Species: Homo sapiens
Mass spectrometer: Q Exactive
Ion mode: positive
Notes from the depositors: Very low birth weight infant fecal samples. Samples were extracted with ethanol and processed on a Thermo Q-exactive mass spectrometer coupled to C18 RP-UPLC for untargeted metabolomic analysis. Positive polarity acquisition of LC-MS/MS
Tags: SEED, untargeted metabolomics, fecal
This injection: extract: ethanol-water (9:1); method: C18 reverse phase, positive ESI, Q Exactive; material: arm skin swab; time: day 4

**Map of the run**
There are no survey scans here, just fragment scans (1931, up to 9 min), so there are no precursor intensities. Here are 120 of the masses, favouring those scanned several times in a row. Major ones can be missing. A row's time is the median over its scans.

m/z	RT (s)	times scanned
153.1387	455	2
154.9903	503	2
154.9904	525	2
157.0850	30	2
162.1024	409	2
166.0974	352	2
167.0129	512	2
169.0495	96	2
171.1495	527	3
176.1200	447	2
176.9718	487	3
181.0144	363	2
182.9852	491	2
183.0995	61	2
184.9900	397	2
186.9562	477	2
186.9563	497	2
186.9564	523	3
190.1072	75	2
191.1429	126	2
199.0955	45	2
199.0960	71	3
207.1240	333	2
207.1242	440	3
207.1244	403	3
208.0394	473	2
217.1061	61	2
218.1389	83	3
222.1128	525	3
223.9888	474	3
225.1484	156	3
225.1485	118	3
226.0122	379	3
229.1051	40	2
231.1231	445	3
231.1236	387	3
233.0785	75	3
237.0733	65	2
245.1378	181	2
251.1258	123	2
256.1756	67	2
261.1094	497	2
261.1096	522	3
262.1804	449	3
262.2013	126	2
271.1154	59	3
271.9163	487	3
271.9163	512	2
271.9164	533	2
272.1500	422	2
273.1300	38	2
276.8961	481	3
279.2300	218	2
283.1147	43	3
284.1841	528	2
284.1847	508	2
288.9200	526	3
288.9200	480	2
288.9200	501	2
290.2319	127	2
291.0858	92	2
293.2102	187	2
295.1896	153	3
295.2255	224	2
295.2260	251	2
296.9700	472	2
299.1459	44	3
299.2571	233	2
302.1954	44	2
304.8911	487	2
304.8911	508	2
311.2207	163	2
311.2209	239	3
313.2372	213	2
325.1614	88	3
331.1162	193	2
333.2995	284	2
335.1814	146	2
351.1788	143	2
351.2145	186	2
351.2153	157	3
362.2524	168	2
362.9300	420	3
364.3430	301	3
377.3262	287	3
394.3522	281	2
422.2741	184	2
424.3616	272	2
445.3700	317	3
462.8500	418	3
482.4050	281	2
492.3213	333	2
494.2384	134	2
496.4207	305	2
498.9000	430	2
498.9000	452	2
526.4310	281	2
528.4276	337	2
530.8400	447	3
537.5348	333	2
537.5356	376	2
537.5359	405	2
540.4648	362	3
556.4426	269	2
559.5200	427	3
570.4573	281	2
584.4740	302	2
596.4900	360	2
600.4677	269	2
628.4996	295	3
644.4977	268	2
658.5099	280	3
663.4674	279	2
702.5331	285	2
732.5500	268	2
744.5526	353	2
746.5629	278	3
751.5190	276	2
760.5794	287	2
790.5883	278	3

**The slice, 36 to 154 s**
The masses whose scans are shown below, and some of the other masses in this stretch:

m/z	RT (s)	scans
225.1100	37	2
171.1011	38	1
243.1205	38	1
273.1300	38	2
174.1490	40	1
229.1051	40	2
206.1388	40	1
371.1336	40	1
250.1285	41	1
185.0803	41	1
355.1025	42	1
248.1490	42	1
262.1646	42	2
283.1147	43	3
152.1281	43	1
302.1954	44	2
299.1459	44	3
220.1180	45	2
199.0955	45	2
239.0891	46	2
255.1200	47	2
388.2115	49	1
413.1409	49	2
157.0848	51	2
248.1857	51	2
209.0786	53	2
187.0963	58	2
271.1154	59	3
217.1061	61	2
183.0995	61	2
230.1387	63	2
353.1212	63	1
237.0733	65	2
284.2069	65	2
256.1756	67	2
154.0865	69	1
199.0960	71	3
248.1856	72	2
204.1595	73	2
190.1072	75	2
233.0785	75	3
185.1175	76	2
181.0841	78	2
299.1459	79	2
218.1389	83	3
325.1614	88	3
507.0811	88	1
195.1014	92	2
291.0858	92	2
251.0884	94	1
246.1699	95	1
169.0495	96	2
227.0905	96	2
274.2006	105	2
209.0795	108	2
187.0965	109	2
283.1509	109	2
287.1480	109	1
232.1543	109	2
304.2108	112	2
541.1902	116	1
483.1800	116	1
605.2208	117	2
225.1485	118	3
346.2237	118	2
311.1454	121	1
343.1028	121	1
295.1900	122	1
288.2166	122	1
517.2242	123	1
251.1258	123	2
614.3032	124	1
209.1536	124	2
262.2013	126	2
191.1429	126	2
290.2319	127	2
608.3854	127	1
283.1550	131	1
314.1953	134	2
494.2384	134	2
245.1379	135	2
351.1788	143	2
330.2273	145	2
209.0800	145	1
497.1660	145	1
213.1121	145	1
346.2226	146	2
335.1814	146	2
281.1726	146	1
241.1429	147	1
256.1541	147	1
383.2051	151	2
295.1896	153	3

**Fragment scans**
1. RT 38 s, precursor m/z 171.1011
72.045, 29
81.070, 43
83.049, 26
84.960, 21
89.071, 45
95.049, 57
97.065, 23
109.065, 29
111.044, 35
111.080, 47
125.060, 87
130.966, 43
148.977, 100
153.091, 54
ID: Likely formula C9H14O3 ([M+H]+, ion C9H15O3+). (p = 0.97).
Peaks: 81.070 C6H9+ (loss of C3H6O3); 83.049 C5H7O+ (loss of C4H8O2); 95.049 C6H7O+ (loss of C3H8O2); 97.065 C6H9O+ (loss of C3H6O2); 109.065 C7H9O+ (loss of C2H6O2); 111.044 C6H7O2+ (loss of C3H8O); 111.080 C7H11O+ (loss of C2H4O2); 125.060 C7H9O2+ (loss of C2H6O); 153.091 C9H13O2+ (loss of H2O)

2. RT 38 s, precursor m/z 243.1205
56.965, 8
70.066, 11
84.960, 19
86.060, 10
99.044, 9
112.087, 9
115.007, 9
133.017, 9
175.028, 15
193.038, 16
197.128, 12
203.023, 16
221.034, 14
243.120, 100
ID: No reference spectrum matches. No formula scored well. Small ions: 112.087 C5H10N3+, 86.060 C4H8NO+, 70.066 C4H8N+.

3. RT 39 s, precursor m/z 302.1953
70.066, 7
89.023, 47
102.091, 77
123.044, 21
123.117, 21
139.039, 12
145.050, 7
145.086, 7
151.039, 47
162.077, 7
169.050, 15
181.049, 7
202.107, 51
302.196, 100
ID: Best ion formula, uncertain: C15H28NO5+. (p = 0.56).
Possible structures for C15H27NO5 [M+H]+ (probability): 0.22 CC1(C)CC(O)CC(C)(C)N1CCOC(=O)CCC(=O)O; 0.08 CC1(C)CC(O)CC(C)(C)N1CCOC(=O)CCOC=O; 0.70 none of these
Peaks: 70.066 C4H8N+; 89.023 C3H5O3+; 102.091 C5H12NO+; 123.044 C7H7O2+; 123.117 C9H15+; 139.039 C7H7O3+; 145.050 C6H9O4+; 145.086 C7H13O3+; 151.039 C8H7O3+; 162.077 C6H12NO4+; 202.107 C9H16NO4+; 302.196 C15H28NO5+ (precursor)

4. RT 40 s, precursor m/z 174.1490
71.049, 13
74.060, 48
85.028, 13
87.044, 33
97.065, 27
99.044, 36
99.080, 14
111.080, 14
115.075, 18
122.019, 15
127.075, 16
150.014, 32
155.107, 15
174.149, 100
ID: [M+H]+ of C9H19NO2; best candidate, uncertain: CC1(C)CC(O)CC(C)(C)N1O. (p = 0.55).
Possible structures for C9H19NO2 [M+H]+ (probability): 0.55 CC1(C)CC(O)CC(C)(C)N1O; 0.03 3,3,7,7-tetramethyloxazepan-5-ol, CC1(C)CC(O)CC(C)(C)ON1; 0.42 none of these
Peaks: 71.049 C4H7O+; 74.060 C3H8NO+; 85.028 C4H5O2+; 87.044 C4H7O2+ (loss of C5H13N); 97.065 C6H9O+; 99.080 C6H11O+ (loss of C3H9NO); 111.080 C7H11O+; 115.075 C6H11O2+ (loss of C3H9N); 174.149 C9H20NO2+ (precursor)

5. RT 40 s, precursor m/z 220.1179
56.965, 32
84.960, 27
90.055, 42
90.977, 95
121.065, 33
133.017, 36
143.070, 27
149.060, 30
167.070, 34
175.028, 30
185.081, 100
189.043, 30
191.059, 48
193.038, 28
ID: Best ion formula, uncertain: C9H18NO5+. (p = 0.77).
Peaks: 121.065 C8H9O+; 143.070 C7H11O3+ (loss of C2H7NO2); 149.060 C9H9O2+; 167.070 C9H11O3+ (loss of 2 H2O + NH3); 185.081 C9H13O4+ (loss of H2O + NH3)

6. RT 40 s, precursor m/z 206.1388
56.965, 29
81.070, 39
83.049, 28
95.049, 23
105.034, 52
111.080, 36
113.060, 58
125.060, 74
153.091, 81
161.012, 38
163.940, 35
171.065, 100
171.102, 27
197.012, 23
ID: Best ion formula, uncertain: C9H20NO4+. (p = 0.81).
Peaks: 81.070 C6H9+; 83.049 C5H7O+; 95.049 C6H7O+; 105.034 C7H5O+; 111.080 C7H11O+; 113.060 C6H9O2+; 125.060 C7H9O2+; 153.091 C9H13O2+ (loss of 2 H2O + NH3); 171.102 C9H15O3+ (loss of H2O + NH3)

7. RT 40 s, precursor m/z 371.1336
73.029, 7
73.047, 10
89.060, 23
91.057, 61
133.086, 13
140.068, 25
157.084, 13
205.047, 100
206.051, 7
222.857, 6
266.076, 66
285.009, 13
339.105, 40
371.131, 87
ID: Best ion formula, uncertain: C17H23O9+. The call may need more than this one scan. Some main peaks are unassigned, so the spectrum may be mixed.

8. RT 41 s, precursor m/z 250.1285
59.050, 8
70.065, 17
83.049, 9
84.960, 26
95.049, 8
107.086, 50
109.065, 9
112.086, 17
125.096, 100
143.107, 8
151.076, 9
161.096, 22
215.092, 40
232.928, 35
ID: Likely formula C10H16O6 ([M+NH4]+, ion C10H20NO6+). (p = 0.96).
Peaks: 59.050 C3H7O+; 83.049 C5H7O+; 95.049 C6H7O+; 107.086 C8H11+; 109.065 C7H9O+; 125.096 C8H13O+; 143.107 C8H15O2+; 151.076 C9H11O2+; 215.092 C10H15O5+ (loss of H2O + NH3)

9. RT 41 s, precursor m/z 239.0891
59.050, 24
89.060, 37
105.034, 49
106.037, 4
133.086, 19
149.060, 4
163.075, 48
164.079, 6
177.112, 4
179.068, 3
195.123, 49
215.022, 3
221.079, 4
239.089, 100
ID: Best ion formula, uncertain: C10H16NaO5+. This scan alone may not settle the call. (p = 0.70).
Peaks: 59.050 C3H7O+; 89.060 C4H9O2+; 105.034 C7H5O+; 133.086 C6H13O3+; 149.060 C9H9O2+; 163.075 C10H11O2+; 179.068 C8H12NaO3+ (loss of C2H4O2); 221.079 C10H14NaO4+ (loss of H2O); 239.089 C10H16NaO5+ (precursor)

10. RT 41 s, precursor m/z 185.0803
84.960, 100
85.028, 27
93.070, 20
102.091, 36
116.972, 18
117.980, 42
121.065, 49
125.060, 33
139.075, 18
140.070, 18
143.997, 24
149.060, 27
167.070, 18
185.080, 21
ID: Likely formula C9H12O4 ([M+H]+, ion C9H13O4+).

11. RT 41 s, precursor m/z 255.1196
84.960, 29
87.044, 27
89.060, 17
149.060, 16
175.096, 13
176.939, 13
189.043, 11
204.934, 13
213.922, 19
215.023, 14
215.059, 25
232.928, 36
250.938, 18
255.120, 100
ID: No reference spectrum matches. No formula scored well. Small ions: 89.060 C4H9O2+, 87.044 C4H7O2+.

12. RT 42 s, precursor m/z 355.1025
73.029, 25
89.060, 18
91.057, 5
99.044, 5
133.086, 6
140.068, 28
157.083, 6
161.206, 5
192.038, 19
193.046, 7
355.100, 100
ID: Best ion formula, uncertain: C14H20NaO9+. (p = 0.82).
Peaks: 73.029 C3H5O2+; 89.060 C4H9O2+; 99.044 C5H7O2+; 133.086 C6H13O3+; 157.083 C6H14NaO3+; 193.046 C8H10NaO4+; 355.100 C14H20NaO9+ (precursor)

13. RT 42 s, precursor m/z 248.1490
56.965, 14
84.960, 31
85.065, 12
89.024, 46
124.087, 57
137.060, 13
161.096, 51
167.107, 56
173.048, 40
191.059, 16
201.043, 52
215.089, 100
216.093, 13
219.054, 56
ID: Best ion formula, uncertain: C11H22NO5+. This scan alone may not settle the call. Some main peaks are unassigned, so the spectrum may be mixed.

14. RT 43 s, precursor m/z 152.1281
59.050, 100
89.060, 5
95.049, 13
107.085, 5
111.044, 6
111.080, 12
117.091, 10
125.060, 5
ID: Likely formula C6H14O3 ([M+NH4]+, ion C6H18NO3+). (p = 0.92). Likely class: Organooxygen compounds.
Possible structures for C6H14O3 [M+NH4]+ (probability): 0.11 poly(propylene glycol) macromolecule, CC(O)COC(C)CO; 0.07 1,1'-oxydi-2-propanol, CC(O)COCC(C)O; 0.82 none of these
Peaks: 59.050 C3H7O+; 89.060 C4H9O2+; 117.091 C6H13O2+ (loss of H2O + NH3)

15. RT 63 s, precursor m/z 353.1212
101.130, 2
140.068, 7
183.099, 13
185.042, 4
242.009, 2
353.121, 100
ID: Likely formula C15H22O8 ([M+Na]+, ion C15H22NaO8+). (p = 0.96).
Peaks: 183.099 C8H16NaO3+; 185.042 C6H10NaO5+; 353.121 C15H22NaO8+ (precursor)

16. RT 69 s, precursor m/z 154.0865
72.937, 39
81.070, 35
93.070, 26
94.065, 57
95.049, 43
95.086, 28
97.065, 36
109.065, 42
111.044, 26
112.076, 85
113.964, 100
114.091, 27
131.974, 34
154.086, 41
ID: The ion is C8H12NO2+. (p = 0.98).
Peaks: 81.070 C6H9+ (loss of C2H3NO2); 93.070 C7H9+ (loss of CH3NO2); 94.065 C6H8N+ (loss of C2H4O2); 95.049 C6H7O+ (loss of C2H5NO); 95.086 C7H11+ (loss of CHNO2); 97.065 C6H9O+ (loss of C2H3NO); 109.065 C7H9O+ (loss of CH3NO); 111.044 C6H7O2+ (loss of C2H5N); 112.076 C6H10NO+ (loss of C2H2O); 154.086 C8H12NO2+ (precursor)

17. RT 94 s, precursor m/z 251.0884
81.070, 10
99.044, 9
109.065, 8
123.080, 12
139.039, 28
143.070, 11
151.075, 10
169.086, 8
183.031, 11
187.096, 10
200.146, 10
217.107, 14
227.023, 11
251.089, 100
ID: Best ion formula, uncertain: C11H16NaO5+. Another ion of the same compound would help confirm this. (p = 0.86).
Peaks: 81.070 C6H9+; 99.044 C5H7O2+; 109.065 C7H9O+; 123.080 C8H11O+; 139.039 C7H7O3+; 143.070 C7H11O3+; 151.075 C9H11O2+; 169.086 C9H13O3+ (loss of C2H3NaO2); 187.096 C9H15O4+ (loss of C2HNaO); 251.089 C11H16NaO5+ (precursor)

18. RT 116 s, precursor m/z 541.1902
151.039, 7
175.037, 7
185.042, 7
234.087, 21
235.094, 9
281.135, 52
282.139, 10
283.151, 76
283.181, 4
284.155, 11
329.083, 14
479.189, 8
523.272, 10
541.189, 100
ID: Likely formula C23H34O13 ([M+Na]+, ion C23H34NaO13+). (p = 0.98).
Possible structures for C23H34O13 [M+Na]+ (probability): 0.14 COc1cc(CCCO)cc(OC)c1OC1OC(COC(=O)CC(C)(O)CC(=O)O)C(O)C(O)C1O (in silico); 0.86 none of these
Peaks: 151.039 C8H7O3+; 175.037 C8H8NaO3+; 185.042 C6H10NaO5+; 234.087 C11H15NaO4+•; 235.094 C11H16NaO4+; 281.135 C13H22NaO5+; 283.151 C13H24NaO5+; 329.083 C12H18NaO9+; 479.189 C22H32NaO10+ (loss of CH2O3); 541.189 C23H34NaO13+ (precursor)

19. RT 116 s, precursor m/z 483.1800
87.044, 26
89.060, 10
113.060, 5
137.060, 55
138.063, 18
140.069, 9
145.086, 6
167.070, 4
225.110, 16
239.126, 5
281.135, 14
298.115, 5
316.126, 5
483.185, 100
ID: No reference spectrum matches. No formula scored well. Small ions: 89.060 C4H9O2+, 87.044 C4H7O2+.

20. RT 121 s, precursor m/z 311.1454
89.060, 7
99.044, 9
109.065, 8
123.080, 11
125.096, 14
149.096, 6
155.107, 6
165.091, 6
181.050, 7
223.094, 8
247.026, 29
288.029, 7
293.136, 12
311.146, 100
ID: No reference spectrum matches. No formula scored well. Precursor loses H2O to 293.136. Small ions: 89.060 C4H9O2+.

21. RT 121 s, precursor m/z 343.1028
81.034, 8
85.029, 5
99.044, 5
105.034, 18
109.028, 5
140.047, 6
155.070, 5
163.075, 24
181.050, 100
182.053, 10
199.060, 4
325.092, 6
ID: [M+H-H2O]+ of C15H20O10; a weak lead is COc1cc(C(=O)OCC2OC(O)C(O)C(O)C2O)cc(OC)c1O or something close to it. (p = 0.54).
Peaks: 81.034 C5H5O+; 85.029 C4H5O2+; 99.044 C5H7O2+; 105.034 C7H5O+; 109.028 C6H5O2+; 155.070 C8H11O3+; 163.075 C10H11O2+; 181.050 C9H9O4+; 199.060 C9H11O5+; 325.092 C15H17O8+ (loss of H2O)

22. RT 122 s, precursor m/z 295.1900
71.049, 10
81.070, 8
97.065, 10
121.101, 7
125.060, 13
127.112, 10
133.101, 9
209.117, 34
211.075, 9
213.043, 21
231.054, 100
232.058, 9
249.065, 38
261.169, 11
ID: Likely formula C17H26O4 ([M+H]+, ion C17H27O4+).

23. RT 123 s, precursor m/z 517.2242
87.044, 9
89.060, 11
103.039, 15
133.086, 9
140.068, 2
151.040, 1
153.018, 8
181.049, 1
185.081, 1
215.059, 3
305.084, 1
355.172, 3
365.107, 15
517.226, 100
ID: Likely formula C22H38O12 ([M+Na]+, ion C22H38NaO12+). (p = 0.92).
Peaks: 87.044 C4H7O2+; 89.060 C4H9O2+; 103.039 C4H7O3+; 133.086 C6H13O3+; 151.040 C8H7O3+; 153.018 C7H5O4+; 181.049 C9H9O4+; 185.081 C9H13O4+; 305.084 C10H18NaO9+; 355.172 C16H28NaO7+; 517.226 C22H38NaO12+ (precursor)

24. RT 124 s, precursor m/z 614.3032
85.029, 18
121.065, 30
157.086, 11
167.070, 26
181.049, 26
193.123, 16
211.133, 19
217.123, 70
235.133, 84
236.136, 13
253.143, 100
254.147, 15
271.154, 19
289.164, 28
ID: Likely formula C26H44O15 ([M+NH4]+, ion C26H48NO15+). (p = 0.99). Likely class: Fatty Acyls.
Peaks: 85.029 C4H5O2+; 121.065 C8H9O+; 157.086 C8H13O3+; 167.070 C9H11O3+; 181.049 C9H9O4+; 193.123 C12H17O2+; 211.133 C12H19O3+; 217.123 C14H17O2+; 235.133 C14H19O3+; 253.143 C14H21O4+; 271.154 C14H23O5+; 289.164 C14H25O6+

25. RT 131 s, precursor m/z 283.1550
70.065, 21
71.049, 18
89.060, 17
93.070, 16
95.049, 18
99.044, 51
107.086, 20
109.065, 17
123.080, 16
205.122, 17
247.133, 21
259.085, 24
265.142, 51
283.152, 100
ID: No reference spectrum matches. No formula scored well. Precursor loses 2 H2O to 247.133. Small ions: 107.086 C8H11+, 93.070 C7H9+, 89.060 C4H9O2+, 71.049 C4H7O+, 70.065 C4H8N+.

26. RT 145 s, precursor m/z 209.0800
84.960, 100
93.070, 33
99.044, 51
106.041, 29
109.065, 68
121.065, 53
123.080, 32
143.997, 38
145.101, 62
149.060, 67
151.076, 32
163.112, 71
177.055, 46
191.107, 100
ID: The ion is C11H13O4+. (p = 1.00).
Peaks: 93.070 C7H9+; 99.044 C5H7O2+; 106.041 C7H6O+•; 109.065 C7H9O+; 121.065 C8H9O+ (loss of C3H4O3); 123.080 C8H11O+ (loss of C3H2O3); 149.060 C9H9O2+ (loss of C2H4O2); 151.076 C9H11O2+ (loss of C2H2O2); 177.055 C10H9O3+ (loss of CH4O)

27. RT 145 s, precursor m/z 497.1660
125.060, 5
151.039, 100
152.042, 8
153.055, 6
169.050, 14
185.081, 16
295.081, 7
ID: [M+H]+ of C23H28O12; a weak lead is COc1cc(C(=O)OCC2OC(Oc3cc(OC)c(OC)c(OC)c3)C(O)C(O)C2O)ccc1O or something close to it. (p = 0.53).
Peaks: 125.060 C7H9O2+; 151.039 C8H7O3+; 153.055 C8H9O3+; 169.050 C8H9O4+; 185.081 C9H13O4+; 295.081 C14H15O7+

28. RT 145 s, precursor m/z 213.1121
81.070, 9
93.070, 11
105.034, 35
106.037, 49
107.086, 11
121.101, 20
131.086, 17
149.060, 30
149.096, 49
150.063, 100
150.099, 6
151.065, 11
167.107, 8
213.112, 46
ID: Likely formula C11H16O4 ([M+H]+, ion C11H17O4+). (p = 0.82).
Peaks: 81.070 C6H9+; 93.070 C7H9+; 105.034 C7H5O+; 107.086 C8H11+; 121.101 C9H13+ (loss of C2H4O4); 131.086 C10H11+; 149.060 C9H9O2+; 149.096 C10H13O+ (loss of CH2O2 + H2O); 167.107 C10H15O2+ (loss of CH2O2); 213.112 C11H17O4+ (precursor)

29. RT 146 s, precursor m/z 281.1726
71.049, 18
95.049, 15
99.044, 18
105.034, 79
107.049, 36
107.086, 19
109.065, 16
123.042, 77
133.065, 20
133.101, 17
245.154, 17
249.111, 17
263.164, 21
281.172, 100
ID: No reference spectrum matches. Candidate ion formulas, none certain: C14H26NaO4+ 0.14. Small ions: 71.049 C4H7O+.

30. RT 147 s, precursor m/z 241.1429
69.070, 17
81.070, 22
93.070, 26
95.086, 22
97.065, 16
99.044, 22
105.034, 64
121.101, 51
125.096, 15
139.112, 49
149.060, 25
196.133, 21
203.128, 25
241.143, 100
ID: The ion is C13H21O4+. This scan alone may not settle the call. (p = 0.97).
Possible structures for C13H20O4 [M+H]+ (probability): 0.09 tridecane-2,5,8,11-tetrone, CCC(=O)CCC(=O)CCC(=O)CCC(C)=O; 0.05 tridecane-2,5,8,12-tetrone, CC(=O)CCCC(=O)CCC(=O)CCC(C)=O; 0.05 tridecane-2,5,9,12-tetrone, CC(=O)CCC(=O)CCCC(=O)CCC(C)=O; 0.81 none of these
Peaks: 69.070 C5H9+; 81.070 C6H9+; 93.070 C7H9+; 95.086 C7H11+; 97.065 C6H9O+; 99.044 C5H7O2+; 105.034 C7H5O+; 121.101 C9H13+; 125.096 C8H13O+; 139.112 C9H15O+; 203.128 C10H19O4+ (loss of C3H2); 241.143 C13H21O4+ (precursor)

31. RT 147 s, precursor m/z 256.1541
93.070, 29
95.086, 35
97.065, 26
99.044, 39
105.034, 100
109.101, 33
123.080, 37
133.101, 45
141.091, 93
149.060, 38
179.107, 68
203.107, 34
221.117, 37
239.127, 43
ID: Likely formula C13H18O4 ([M+NH4]+, ion C13H22NO4+). (p = 0.88).
Peaks: 93.070 C7H9+; 95.086 C7H11+; 97.065 C6H9O+; 99.044 C5H7O2+; 105.034 C7H5O+; 109.101 C8H13+; 123.080 C8H11O+; 133.101 C10H13+; 141.091 C8H13O2+; 179.107 C11H15O2+ (loss of C2H7NO2); 203.107 C13H15O2+ (loss of 2 H2O + NH3); 221.117 C13H17O3+ (loss of H2O + NH3); 239.127 C13H19O4+ (loss of NH3)

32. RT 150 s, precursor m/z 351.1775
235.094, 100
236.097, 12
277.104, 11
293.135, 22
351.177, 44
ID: Likely formula C17H28O6 ([M+Na]+, ion C17H28NaO6+). (p = 0.89).
Peaks: 235.094 C11H16NaO4+; 277.104 C13H18NaO5+ (loss of C4H10O); 293.135 C14H22NaO5+ (loss of C3H6O); 351.177 C17H28NaO6+ (precursor)

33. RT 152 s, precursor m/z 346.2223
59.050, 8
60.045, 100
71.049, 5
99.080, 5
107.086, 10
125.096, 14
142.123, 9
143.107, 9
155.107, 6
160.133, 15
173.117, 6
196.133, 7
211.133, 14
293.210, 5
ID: Elutes with scan 32, and the two masses fit one molecule, C17H28O6, as [M+Na]+ there and [M+NH4]+ here. So this ion is probably C17H32NO6+.
Peaks: 59.050 C3H7O+; 71.049 C4H7O+; 99.080 C6H11O+; 107.086 C8H11+; 125.096 C8H13O+; 143.107 C8H15O2+; 155.107 C9H15O2+; 160.133 C8H18NO2+; 173.117 C9H17O3+; 196.133 C11H18NO2+; 211.133 C12H19O3+

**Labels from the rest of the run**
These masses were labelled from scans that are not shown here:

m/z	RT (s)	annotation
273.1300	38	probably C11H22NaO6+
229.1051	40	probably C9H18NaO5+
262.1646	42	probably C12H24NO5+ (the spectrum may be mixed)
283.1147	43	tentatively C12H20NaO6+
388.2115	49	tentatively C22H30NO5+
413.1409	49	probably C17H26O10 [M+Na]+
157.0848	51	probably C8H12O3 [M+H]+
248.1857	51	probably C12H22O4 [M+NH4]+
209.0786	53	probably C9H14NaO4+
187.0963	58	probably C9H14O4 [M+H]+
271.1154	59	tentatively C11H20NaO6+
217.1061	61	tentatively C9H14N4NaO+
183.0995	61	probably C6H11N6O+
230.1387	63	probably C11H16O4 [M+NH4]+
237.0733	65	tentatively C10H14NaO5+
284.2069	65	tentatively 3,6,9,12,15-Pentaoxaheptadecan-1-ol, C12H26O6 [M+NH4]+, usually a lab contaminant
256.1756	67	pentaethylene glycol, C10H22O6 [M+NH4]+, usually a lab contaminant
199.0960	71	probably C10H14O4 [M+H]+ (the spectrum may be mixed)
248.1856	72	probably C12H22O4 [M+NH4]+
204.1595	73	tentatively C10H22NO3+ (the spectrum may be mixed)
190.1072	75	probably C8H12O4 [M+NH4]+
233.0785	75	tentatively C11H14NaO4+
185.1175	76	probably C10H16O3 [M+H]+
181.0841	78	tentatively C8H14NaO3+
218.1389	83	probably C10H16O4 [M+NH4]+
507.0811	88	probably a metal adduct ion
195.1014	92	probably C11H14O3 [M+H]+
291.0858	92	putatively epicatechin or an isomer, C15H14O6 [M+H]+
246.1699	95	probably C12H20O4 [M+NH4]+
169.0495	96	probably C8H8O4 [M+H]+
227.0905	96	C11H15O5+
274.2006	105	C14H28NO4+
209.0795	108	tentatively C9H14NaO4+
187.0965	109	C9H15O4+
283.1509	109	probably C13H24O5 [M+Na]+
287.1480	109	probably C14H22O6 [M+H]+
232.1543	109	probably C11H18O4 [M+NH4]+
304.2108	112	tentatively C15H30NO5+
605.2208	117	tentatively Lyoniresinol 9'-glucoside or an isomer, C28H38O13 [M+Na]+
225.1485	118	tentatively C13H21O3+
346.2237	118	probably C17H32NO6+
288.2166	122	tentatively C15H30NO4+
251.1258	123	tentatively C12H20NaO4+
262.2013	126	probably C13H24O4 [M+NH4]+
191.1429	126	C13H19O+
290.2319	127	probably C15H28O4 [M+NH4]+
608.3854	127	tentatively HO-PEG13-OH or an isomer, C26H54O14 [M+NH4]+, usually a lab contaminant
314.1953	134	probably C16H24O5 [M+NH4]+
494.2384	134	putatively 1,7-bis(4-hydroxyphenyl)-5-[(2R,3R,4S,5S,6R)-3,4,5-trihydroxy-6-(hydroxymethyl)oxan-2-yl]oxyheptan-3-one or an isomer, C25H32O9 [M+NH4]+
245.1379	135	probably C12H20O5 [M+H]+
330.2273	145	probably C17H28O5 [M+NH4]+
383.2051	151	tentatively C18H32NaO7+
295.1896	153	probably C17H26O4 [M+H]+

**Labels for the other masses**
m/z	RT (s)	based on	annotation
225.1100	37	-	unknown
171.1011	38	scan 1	probably C9H14O3 [M+H]+
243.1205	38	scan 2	unknown
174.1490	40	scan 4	tentatively CC1(C)CC(O)CC(C)(C)N1O, C9H19NO2 [M+H]+
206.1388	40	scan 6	tentatively C9H20NO4+
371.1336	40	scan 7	tentatively C17H23O9+ (the spectrum may be mixed)
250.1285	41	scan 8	probably C10H16O6 [M+NH4]+
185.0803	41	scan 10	probably C9H12O4 [M+H]+
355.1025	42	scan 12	tentatively C14H20NaO9+
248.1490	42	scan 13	tentatively C11H22NO5+ (the spectrum may be mixed)
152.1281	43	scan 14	probably C6H14O3 [M+NH4]+
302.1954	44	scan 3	tentatively C15H28NO5+
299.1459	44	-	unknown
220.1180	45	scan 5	tentatively C9H18NO5+
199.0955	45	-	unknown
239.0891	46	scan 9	tentatively C10H16NaO5+
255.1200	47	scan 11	unknown
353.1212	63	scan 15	probably C15H22O8 [M+Na]+
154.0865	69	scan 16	C8H12NO2+
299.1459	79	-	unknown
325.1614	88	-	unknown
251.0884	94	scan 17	tentatively C11H16NaO5+
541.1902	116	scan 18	probably C23H34O13 [M+Na]+
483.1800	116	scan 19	unknown
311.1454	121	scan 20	unknown
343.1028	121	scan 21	tentatively COc1cc(C(=O)OCC2OC(O)C(O)C(O)C2O)cc(OC)c1O or an isomer, C15H20O10 [M+H-H2O]+
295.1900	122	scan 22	probably C17H26O4 [M+H]+
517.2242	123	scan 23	probably C22H38O12 [M+Na]+
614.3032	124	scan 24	probably C26H44O15 [M+NH4]+
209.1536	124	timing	probably [M+H-2H2O]+ of the molecule that gives 262.2013 (C13H24O4)
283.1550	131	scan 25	unknown
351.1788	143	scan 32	probably C17H28O6 [M+Na]+
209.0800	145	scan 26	C11H13O4+
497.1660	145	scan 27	tentatively COc1cc(C(=O)OCC2OC(Oc3cc(OC)c(OC)c(OC)c3)C(O)C(O)C2O)ccc1O or an isomer, C23H28O12 [M+H]+
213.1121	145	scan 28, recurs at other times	probably C11H16O4 [M+H]+ (perhaps background, or a peak's tail)
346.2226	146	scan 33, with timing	probably [M+NH4]+ of the molecule that gives 351.1788 (C17H28O6)
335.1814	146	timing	probably [M+Na]+ of the molecule that gives 330.2273 (C17H28O5)
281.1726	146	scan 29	unknown
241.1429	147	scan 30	probably C13H21O4+
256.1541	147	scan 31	probably C13H18O4 [M+NH4]+

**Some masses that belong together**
- At 126 s, 2 masses probably come from one molecule, C13H24O4: 262.2013 [M+NH4]+ and 209.1536 [M+H-2H2O]+.
- At 143 s, 2 masses probably come from one molecule, C17H28O6: 351.1788 [M+Na]+ and 346.2226 [M+NH4]+.
- At 145 s, 2 masses probably come from one molecule, C17H28O5: 330.2273 [M+NH4]+ and 335.1814 [M+Na]+.